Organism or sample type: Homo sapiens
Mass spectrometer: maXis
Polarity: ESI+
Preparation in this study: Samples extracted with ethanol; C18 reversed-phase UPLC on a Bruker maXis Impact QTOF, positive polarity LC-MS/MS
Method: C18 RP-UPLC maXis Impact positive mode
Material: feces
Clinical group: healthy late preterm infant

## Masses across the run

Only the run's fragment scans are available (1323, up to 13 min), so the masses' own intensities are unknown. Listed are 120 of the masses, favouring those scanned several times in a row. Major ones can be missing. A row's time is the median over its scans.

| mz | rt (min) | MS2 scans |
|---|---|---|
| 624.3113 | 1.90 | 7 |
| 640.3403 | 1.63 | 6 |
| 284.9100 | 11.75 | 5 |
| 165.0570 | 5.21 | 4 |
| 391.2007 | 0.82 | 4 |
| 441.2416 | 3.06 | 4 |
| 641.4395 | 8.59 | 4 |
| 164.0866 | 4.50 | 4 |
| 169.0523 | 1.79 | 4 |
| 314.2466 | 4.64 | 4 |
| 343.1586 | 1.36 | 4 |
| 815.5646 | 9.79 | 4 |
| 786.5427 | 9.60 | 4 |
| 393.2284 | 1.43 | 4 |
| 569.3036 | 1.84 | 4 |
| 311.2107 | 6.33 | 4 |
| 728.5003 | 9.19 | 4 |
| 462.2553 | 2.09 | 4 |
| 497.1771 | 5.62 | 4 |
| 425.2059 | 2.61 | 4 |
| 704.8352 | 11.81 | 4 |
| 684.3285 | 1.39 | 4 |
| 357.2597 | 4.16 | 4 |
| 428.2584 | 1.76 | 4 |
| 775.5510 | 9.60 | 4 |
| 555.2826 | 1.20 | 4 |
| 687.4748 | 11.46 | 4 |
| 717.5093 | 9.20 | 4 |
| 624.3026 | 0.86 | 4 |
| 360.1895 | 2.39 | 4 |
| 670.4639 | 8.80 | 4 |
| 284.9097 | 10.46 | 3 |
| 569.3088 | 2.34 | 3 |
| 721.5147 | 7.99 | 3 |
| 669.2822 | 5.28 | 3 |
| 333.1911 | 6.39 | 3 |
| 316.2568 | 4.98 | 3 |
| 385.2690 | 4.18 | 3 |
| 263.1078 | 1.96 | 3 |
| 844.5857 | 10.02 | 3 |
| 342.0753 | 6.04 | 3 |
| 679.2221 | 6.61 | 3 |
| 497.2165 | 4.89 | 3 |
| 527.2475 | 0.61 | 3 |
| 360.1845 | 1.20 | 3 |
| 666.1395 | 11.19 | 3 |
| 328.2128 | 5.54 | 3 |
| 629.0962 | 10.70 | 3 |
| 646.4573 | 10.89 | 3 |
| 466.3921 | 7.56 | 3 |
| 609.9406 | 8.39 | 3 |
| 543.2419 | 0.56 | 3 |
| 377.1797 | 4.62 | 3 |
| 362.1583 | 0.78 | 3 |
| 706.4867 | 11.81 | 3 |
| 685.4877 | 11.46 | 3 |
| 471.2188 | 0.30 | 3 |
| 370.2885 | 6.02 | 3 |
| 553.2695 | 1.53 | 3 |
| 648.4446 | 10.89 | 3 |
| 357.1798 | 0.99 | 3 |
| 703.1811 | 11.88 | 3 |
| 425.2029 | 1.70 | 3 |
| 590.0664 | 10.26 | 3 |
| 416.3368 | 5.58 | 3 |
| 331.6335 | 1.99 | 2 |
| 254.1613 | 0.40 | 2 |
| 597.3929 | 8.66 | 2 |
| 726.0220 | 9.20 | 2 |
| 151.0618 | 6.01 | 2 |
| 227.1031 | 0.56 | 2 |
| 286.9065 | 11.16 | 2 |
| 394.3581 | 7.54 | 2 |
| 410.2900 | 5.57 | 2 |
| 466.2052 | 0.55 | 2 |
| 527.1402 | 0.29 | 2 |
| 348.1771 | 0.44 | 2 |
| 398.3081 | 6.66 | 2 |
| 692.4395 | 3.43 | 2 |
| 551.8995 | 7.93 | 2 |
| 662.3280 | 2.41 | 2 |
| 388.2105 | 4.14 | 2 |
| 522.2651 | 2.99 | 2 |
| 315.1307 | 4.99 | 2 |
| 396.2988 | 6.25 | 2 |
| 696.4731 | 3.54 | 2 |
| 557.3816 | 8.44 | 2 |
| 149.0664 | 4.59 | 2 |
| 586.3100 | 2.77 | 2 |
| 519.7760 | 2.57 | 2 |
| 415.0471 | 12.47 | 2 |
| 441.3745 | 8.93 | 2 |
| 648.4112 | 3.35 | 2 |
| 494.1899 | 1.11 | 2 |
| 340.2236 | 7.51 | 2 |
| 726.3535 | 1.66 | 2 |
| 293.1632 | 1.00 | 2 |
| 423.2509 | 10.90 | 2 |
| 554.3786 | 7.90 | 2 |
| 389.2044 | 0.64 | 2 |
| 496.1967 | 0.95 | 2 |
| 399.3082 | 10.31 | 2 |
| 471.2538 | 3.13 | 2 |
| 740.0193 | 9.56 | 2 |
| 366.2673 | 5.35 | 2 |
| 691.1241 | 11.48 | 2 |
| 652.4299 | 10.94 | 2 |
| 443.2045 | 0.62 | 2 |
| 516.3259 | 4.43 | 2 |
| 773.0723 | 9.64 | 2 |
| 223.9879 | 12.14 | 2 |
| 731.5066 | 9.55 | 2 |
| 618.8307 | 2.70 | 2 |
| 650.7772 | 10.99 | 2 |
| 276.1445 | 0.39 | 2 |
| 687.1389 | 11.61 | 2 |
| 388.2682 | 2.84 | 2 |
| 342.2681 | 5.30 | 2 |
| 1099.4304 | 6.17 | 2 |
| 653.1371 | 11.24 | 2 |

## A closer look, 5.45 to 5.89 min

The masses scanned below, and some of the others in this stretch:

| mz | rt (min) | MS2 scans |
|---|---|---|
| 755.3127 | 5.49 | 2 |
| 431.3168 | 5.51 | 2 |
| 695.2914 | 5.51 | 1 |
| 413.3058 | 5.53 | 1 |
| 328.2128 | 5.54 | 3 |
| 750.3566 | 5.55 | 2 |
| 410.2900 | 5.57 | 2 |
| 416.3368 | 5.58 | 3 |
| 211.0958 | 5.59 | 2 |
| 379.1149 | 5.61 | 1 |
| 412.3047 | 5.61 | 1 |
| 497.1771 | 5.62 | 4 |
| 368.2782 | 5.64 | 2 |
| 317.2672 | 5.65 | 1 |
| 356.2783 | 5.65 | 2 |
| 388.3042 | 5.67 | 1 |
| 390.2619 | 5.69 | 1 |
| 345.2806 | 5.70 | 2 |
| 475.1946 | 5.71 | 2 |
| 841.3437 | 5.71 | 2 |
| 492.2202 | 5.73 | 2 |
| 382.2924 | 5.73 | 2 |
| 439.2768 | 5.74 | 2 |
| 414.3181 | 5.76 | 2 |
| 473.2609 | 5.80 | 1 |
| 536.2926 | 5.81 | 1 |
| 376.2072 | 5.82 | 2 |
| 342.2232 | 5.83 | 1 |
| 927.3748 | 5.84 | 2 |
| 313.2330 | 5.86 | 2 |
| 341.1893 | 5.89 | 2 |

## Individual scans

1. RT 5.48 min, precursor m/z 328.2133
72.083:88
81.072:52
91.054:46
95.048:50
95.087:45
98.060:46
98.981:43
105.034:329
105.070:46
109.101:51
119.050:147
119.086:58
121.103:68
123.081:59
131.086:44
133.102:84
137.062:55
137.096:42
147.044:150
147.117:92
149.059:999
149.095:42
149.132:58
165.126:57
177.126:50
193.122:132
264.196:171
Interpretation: Ion formula C17H30NO5+; adduct and structure open.
Assigned peaks: 72.083 = C4H10N+ | 91.054 = C7H7+ | 95.048 = C6H7O+ | 95.087 = C7H11+ | 98.060 = C5H8NO+ | 105.034 = C7H5O+ | 105.070 = C8H9+ | 109.101 = C8H13+ | 119.050 = C8H7O+ | 119.086 = C9H11+ | 121.103 = C9H13+ | 123.081 = C8H11O+ | 131.086 = C10H11+ | 133.102 = C10H13+ loss of C7H17NO5 | 137.062 = C8H9O2+ loss of C9H21NO3 | 137.096 = C9H13O+ loss of C8H17NO4 | 147.044 = C9H7O2+ | 147.117 = C11H15+ loss of C6H15NO5 | 149.059 = C9H9O2+ | 149.132 = C11H17+ loss of C6H13NO5 | 165.126 = C11H17O+ loss of C6H13NO4 | 177.126 = C12H17O+ loss of C5H13NO4 | 193.122 = C12H17O2+ loss of C5H13NO3 | 264.196 = C16H26NO2+ loss of CH2O2 + H2O

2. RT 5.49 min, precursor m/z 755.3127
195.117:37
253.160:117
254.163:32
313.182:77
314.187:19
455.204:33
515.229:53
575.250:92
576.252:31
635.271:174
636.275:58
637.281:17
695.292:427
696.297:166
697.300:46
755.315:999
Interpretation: Mass differences fit C2H4O2 to 695.292, C6H12O6 to 575.250. No formula scored well. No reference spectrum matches.

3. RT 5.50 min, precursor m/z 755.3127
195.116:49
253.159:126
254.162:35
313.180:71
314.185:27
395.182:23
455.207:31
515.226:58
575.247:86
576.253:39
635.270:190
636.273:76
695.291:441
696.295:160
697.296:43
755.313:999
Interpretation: Mass differences fit C2H4O2 to 695.291, C6H12O6 to 575.247. No formula scored well. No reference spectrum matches.

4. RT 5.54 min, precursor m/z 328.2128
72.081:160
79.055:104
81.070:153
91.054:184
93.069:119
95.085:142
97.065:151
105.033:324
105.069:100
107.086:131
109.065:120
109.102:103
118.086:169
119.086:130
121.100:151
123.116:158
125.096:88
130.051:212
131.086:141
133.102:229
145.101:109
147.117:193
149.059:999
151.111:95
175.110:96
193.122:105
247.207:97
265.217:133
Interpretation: Ion formula C17H30NO5+; adduct and structure open. This scan alone may not settle the call.
Assigned peaks: 72.081 = C4H10N+ | 79.055 = C6H7+ | 81.070 = C6H9+ | 91.054 = C7H7+ | 93.069 = C7H9+ | 95.085 = C7H11+ | 97.065 = C6H9O+ | 105.033 = C7H5O+ | 105.069 = C8H9+ | 107.086 = C8H11+ | 109.065 = C7H9O+ | 109.102 = C8H13+ | 118.086 = C5H12NO2+ | 119.086 = C9H11+ | 121.100 = C9H13+ | 123.116 = C9H15+ | 125.096 = C8H13O+ | 130.051 = C5H8NO3+ loss of C12H22O2 | 131.086 = C10H11+ | 133.102 = C10H13+ loss of C7H17NO5 | 145.101 = C11H13+ | 147.117 = C11H15+ loss of C6H15NO5 | 149.059 = C9H9O2+ | 151.111 = C10H15O+ loss of C7H15NO4 | 193.122 = C12H17O2+ loss of C5H13NO3

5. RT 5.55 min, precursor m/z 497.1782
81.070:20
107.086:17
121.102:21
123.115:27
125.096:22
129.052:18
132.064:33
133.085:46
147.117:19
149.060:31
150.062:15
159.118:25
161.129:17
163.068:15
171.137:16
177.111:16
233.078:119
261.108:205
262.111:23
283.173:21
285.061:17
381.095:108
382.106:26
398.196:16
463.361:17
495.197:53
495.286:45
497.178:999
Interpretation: C25H30NaO9+; most likely C25H30O9 as [M+Na]+. No structure assigned. This scan alone may not settle the call.
Assigned peaks: 81.070 = C6H9+ | 107.086 = C8H11+ | 121.102 = C9H13+ | 129.052 = C4H10NaO3+ | 133.085 = C6H13O3+ | 147.117 = C11H15+ | 159.118 = C12H15+ | 171.137 = C10H19O2+ | 177.111 = C8H17O4+ | 233.078 = C11H14NaO4+ | 381.095 = C19H18NaO7+ loss of C6H12O2 | 497.178 = C25H30NaO9+ precursor

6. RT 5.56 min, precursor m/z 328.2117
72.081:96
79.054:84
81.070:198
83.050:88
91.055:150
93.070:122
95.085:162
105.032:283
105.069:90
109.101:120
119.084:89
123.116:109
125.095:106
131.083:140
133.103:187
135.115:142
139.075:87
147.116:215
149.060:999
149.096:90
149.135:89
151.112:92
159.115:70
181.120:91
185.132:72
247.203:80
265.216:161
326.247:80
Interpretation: Tentative composition C17H30NO5+. This scan alone may not settle the call.
Assigned peaks: 72.081 = C4H10N+ | 79.054 = C6H7+ | 81.070 = C6H9+ | 83.050 = C5H7O+ | 91.055 = C7H7+ | 93.070 = C7H9+ | 95.085 = C7H11+ | 105.032 = C7H5O+ | 105.069 = C8H9+ | 109.101 = C8H13+ | 123.116 = C9H15+ | 125.095 = C8H13O+ | 133.103 = C10H13+ loss of C7H17NO5 | 139.075 = C8H11O2+ loss of C9H19NO3 | 147.116 = C11H15+ loss of C6H15NO5 | 149.060 = C9H9O2+ | 149.096 = C10H13O+ loss of C7H17NO4 | 151.112 = C10H15O+ loss of C7H15NO4 | 185.132 = C14H17+

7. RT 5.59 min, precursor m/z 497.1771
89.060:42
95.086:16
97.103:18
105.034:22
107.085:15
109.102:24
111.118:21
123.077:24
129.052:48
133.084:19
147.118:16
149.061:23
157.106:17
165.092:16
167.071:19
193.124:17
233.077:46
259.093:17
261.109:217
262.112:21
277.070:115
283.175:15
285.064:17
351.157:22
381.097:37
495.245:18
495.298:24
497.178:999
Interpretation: C25H30NaO9+; most likely C25H30O9 as [M+Na]+. No structure assigned. Likely class: Benzene and substituted derivatives. This scan alone may not settle the call.
Assigned peaks: 89.060 = C4H9O2+ | 95.086 = C7H11+ | 97.103 = C7H13+ | 105.034 = C7H5O+ | 109.102 = C8H13+ | 111.118 = C8H15+ | 123.077 = C6H12NaO+ | 129.052 = C4H10NaO3+ | 147.118 = C11H15+ | 149.061 = C9H9O2+ | 165.092 = C10H13O2+ | 193.124 = C12H17O2+ | 233.077 = C11H14NaO4+ | 259.093 = C13H16NaO4+ | 261.109 = C13H18NaO4+ | 285.064 = C12H13O8+ | 381.097 = C19H18NaO7+ loss of C6H12O2 | 497.178 = C25H30NaO9+ precursor

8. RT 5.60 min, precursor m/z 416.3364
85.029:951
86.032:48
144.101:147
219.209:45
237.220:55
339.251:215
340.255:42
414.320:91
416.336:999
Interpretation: acylcarnitine; CAR 16:0;O; C23H45NO5; [M+H]+.
Assigned peaks: 85.029 = C4H5O2+ | 144.101 = C7H14NO2+ | 219.209 = C16H27+ | 237.220 = C16H29O+ loss of C7H17NO4 | 339.251 = C20H35O4+ | 416.336 = C23H46NO5+ precursor

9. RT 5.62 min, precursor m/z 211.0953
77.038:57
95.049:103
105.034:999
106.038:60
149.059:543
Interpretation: Likely 2-(2-Hydroxyethoxy)ethyl benzoate, O=C(OCCOCCO)c1ccccc1 (C11H14O4, [M+H]+).
Assigned peaks: 77.038 = C6H5+ phenyl | 95.049 = C6H7O+ loss of C5H8O3 | 105.034 = C7H5O+ benzoyl | 149.059 = C9H9O2+ (piece *CCOC(=O)c1ccccc1)
Chance of each structure for C11H14O4 [M+H]+: 2-(2-Hydroxyethoxy)ethyl benzoate, O=C(OCCOCCO)c1ccccc1: 0.75 | other: 0.25

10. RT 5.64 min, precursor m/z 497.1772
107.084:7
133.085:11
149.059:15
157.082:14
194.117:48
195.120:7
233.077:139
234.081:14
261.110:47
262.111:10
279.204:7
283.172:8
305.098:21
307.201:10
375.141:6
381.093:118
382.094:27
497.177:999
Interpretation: C25H30NaO9+; most likely C25H30O9 as [M+Na]+. No structure assigned.
Assigned peaks: 133.085 = C6H13O3+ | 157.082 = C6H14NaO3+ | 233.077 = C11H14NaO4+ | 261.110 = C13H18NaO4+ | 283.172 = C19H23O2+ | 305.098 = C14H18NaO6+ loss of C11H12O3 | 375.141 = C18H24NaO7+ loss of C7H6O2 | 381.093 = C19H18NaO7+ loss of C6H12O2 | 497.177 = C25H30NaO9+ precursor

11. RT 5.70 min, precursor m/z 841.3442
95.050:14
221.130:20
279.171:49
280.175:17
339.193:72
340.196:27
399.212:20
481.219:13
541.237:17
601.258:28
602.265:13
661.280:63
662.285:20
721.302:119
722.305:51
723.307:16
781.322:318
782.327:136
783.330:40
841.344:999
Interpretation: Mass differences fit C2H4O2 to 781.322, C6H12O6 to 661.280. No formula scored well. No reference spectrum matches.

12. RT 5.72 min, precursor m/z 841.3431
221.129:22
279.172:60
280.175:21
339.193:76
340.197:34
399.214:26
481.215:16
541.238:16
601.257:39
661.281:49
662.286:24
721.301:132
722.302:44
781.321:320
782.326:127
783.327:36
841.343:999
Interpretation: Mass differences fit C2H4O2 to 781.321, C6H12O6 to 661.281. No formula scored well. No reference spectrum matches.

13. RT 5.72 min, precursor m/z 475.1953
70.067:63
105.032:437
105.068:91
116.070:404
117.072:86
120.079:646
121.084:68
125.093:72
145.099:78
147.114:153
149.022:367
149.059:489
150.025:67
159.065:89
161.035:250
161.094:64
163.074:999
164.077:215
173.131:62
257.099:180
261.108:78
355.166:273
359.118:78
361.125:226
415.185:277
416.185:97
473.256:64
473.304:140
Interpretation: Fragments with one fitting formula: 116.070 C5H10NO2+, 70.067 C4H8N+. No formula scored well. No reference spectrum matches.

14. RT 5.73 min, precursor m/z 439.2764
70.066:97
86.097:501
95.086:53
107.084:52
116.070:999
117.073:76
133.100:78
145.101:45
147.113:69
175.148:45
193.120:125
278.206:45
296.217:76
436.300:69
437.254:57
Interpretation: Tentative composition C23H39N2O6+.
Assigned peaks: 70.066 = C4H8N+ | 86.097 = C5H12N+ | 95.086 = C7H11+ | 107.084 = C8H11+ | 116.070 = C5H10NO2+ | 145.101 = C11H13+ | 147.113 = C6H15N2O2+ | 175.148 = C13H19+ | 193.120 = C7H17N2O4+
Chance of each structure for C23H38N2O6 [M+H]+: CCC(C)C(NC(=O)CC1CCC(=O)C1CCCCCO)C(=O)N1CCCC1C(=O)O (in silico): 0.17 | other: 0.83

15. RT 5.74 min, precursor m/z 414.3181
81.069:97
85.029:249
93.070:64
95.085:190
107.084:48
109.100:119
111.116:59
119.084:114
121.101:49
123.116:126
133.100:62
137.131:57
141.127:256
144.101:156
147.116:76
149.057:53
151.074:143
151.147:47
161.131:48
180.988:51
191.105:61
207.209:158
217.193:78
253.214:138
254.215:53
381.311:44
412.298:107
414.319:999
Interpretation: Tentative composition C23H44NO5+. This scan alone may not settle the call.
Assigned peaks: 81.069 = C6H9+ | 85.029 = C4H5O2+ | 93.070 = C7H9+ | 95.085 = C7H11+ | 109.100 = C8H13+ | 111.116 = C8H15+ | 121.101 = C9H13+ | 123.116 = C9H15+ | 141.127 = C9H17O+ | 144.101 = C7H14NO2+ | 147.116 = C11H15+ | 151.147 = C11H19+ | 161.131 = C12H17+ | 414.319 = C23H44NO5+ precursor

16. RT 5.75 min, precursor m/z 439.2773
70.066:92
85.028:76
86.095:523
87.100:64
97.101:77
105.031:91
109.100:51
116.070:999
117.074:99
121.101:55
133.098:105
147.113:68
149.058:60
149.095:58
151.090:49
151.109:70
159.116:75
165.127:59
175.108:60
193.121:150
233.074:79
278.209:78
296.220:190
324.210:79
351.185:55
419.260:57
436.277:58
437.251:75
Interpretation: Tentative composition C23H39N2O6+.
Assigned peaks: 70.066 = C4H8N+ | 85.028 = C4H5O2+ | 86.095 = C5H12N+ | 97.101 = C7H13+ | 105.031 = C2H5N2O3+ | 109.100 = C8H13+ | 116.070 = C5H10NO2+ | 121.101 = C9H13+ | 133.098 = C5H13N2O2+ | 147.113 = C6H15N2O2+ | 149.095 = C10H13O+ | 151.109 = C5H15N2O3+ | 159.116 = C12H15+ | 165.127 = C11H17O+ | 175.108 = C7H15N2O3+ | 296.220 = C17H30NO3+ loss of C6H9NO3 | 351.185 = C19H27O6+ loss of C4H12N2
Chance of each structure for C23H38N2O6 [M+H]+: CCC(C)C(NC(=O)CC1CCC(=O)C1CCCCCO)C(=O)N1CCCC1C(=O)O (in silico): 0.17 | other: 0.83

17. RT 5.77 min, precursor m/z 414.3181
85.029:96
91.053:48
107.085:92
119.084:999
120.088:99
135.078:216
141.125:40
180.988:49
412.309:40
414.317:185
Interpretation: Tentative composition C23H44NO5+.
Assigned peaks: 85.029 = C4H5O2+ | 91.053 = C7H7+ | 107.085 = C8H11+ | 119.084 = C9H11+

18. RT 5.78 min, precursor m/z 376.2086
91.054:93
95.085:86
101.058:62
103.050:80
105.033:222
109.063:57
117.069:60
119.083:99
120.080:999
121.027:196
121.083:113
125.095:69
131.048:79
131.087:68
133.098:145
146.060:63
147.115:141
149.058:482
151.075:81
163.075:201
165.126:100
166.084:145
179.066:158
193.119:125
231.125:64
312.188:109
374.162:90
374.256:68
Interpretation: Tentative composition C21H30NO5+. This scan alone may not settle the call.
Assigned peaks: 91.054 = C7H7+ | 95.085 = C7H11+ | 105.033 = C7H5O+ | 117.069 = C9H9+ | 120.080 = C8H10N+ | 121.027 = C7H5O2+ | 125.095 = C8H13O+ | 131.087 = C10H11+ | 146.060 = C9H8NO+ | 151.075 = C9H11O2+ | 163.075 = C10H11O2+ | 165.126 = C11H17O+ | 231.125 = C11H19O5+ loss of C10H11N

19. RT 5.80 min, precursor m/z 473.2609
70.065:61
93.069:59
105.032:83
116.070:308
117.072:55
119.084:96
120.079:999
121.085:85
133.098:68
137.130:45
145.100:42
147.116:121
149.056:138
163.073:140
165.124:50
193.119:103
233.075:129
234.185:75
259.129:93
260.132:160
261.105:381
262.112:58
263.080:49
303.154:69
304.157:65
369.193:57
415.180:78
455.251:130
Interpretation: Tentative composition C26H37N2O6+. This scan alone may not settle the call.
Assigned peaks: 70.065 = C4H8N+ | 93.069 = C7H9+ | 105.032 = C7H5O+ | 116.070 = C5H10NO2+ | 119.084 = C9H11+ | 133.098 = C5H13N2O2+ | 145.100 = C11H13+ | 147.116 = C11H15+ | 149.056 = C4H9N2O4+ | 163.073 = C5H11N2O4+ | 165.124 = C6H17N2O3+ | 193.119 = C7H17N2O4+ | 234.185 = C15H24NO+ | 259.129 = C11H19N2O5+ | 303.154 = C13H23N2O6+ loss of C13H14 | 304.157 = C17H22NO4+ loss of C9H15NO2 | 455.251 = C26H35N2O5+ loss of H2O

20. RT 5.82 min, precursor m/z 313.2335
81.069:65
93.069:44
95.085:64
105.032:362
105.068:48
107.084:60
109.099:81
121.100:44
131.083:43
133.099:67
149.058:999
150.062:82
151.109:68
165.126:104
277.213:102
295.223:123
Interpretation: Mass differences fit H2O to 295.223, 2 H2O to 277.213. No formula scored well. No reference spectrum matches.

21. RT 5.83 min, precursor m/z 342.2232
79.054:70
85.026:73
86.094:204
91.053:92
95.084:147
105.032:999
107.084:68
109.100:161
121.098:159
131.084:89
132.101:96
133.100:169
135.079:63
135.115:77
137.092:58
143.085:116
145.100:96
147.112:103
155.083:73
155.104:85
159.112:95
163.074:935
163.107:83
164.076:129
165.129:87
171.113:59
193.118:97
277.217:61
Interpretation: Fragments with one fitting formula: 163.107 C6H15N2O3+. No formula scored well. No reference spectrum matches.

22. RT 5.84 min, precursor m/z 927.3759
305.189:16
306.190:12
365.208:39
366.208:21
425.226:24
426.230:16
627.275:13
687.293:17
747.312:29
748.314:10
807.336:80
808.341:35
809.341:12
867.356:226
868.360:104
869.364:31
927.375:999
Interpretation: Mass differences fit C2H4O2 to 867.356, C6H12O6 to 747.312. No formula scored well. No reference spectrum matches.

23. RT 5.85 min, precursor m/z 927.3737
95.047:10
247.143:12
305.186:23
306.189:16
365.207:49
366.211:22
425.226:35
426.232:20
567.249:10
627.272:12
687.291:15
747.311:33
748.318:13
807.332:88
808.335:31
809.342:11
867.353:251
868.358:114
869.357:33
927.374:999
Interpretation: Mass differences fit C2H4O2 to 867.353, C6H12O6 to 747.311. No formula scored well. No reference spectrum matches.

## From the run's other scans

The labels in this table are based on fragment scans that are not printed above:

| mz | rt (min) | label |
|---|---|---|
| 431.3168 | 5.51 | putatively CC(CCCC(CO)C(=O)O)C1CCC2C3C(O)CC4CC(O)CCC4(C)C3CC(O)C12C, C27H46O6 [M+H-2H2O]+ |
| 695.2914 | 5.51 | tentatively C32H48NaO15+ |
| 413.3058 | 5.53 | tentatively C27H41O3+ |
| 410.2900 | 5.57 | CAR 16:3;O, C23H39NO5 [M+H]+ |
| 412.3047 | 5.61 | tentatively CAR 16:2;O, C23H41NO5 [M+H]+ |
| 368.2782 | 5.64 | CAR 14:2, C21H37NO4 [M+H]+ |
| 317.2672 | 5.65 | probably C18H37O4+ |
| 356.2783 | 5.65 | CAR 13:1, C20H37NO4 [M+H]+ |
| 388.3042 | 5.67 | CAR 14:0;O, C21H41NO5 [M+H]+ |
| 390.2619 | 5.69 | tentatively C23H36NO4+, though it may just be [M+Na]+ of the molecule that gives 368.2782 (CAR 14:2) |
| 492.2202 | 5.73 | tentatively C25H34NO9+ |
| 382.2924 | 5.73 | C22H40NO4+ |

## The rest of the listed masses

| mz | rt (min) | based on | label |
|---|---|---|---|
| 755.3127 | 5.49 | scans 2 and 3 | unlabelled |
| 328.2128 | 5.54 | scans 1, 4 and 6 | C17H30NO5+ |
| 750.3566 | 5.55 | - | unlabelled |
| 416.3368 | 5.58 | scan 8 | CAR 16:0;O, C23H45NO5 [M+H]+ |
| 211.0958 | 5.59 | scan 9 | likely 2-(2-Hydroxyethoxy)ethyl benzoate, C11H14O4 [M+H]+, usually a lab contaminant |
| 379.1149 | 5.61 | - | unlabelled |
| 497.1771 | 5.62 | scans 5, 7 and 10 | probably C25H30O9 [M+Na]+ |
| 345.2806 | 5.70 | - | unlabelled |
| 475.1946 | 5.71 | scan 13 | unlabelled |
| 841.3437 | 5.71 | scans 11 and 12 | unlabelled |
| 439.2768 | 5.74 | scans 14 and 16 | tentatively C23H39N2O6+ |
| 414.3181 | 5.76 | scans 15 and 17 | tentatively C23H44NO5+ |
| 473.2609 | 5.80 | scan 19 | tentatively C26H37N2O6+ |
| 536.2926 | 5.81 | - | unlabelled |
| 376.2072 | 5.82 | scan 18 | tentatively C21H30NO5+ |
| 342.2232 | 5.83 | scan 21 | unlabelled |
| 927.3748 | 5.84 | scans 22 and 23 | unlabelled |
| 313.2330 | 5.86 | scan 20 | unlabelled |
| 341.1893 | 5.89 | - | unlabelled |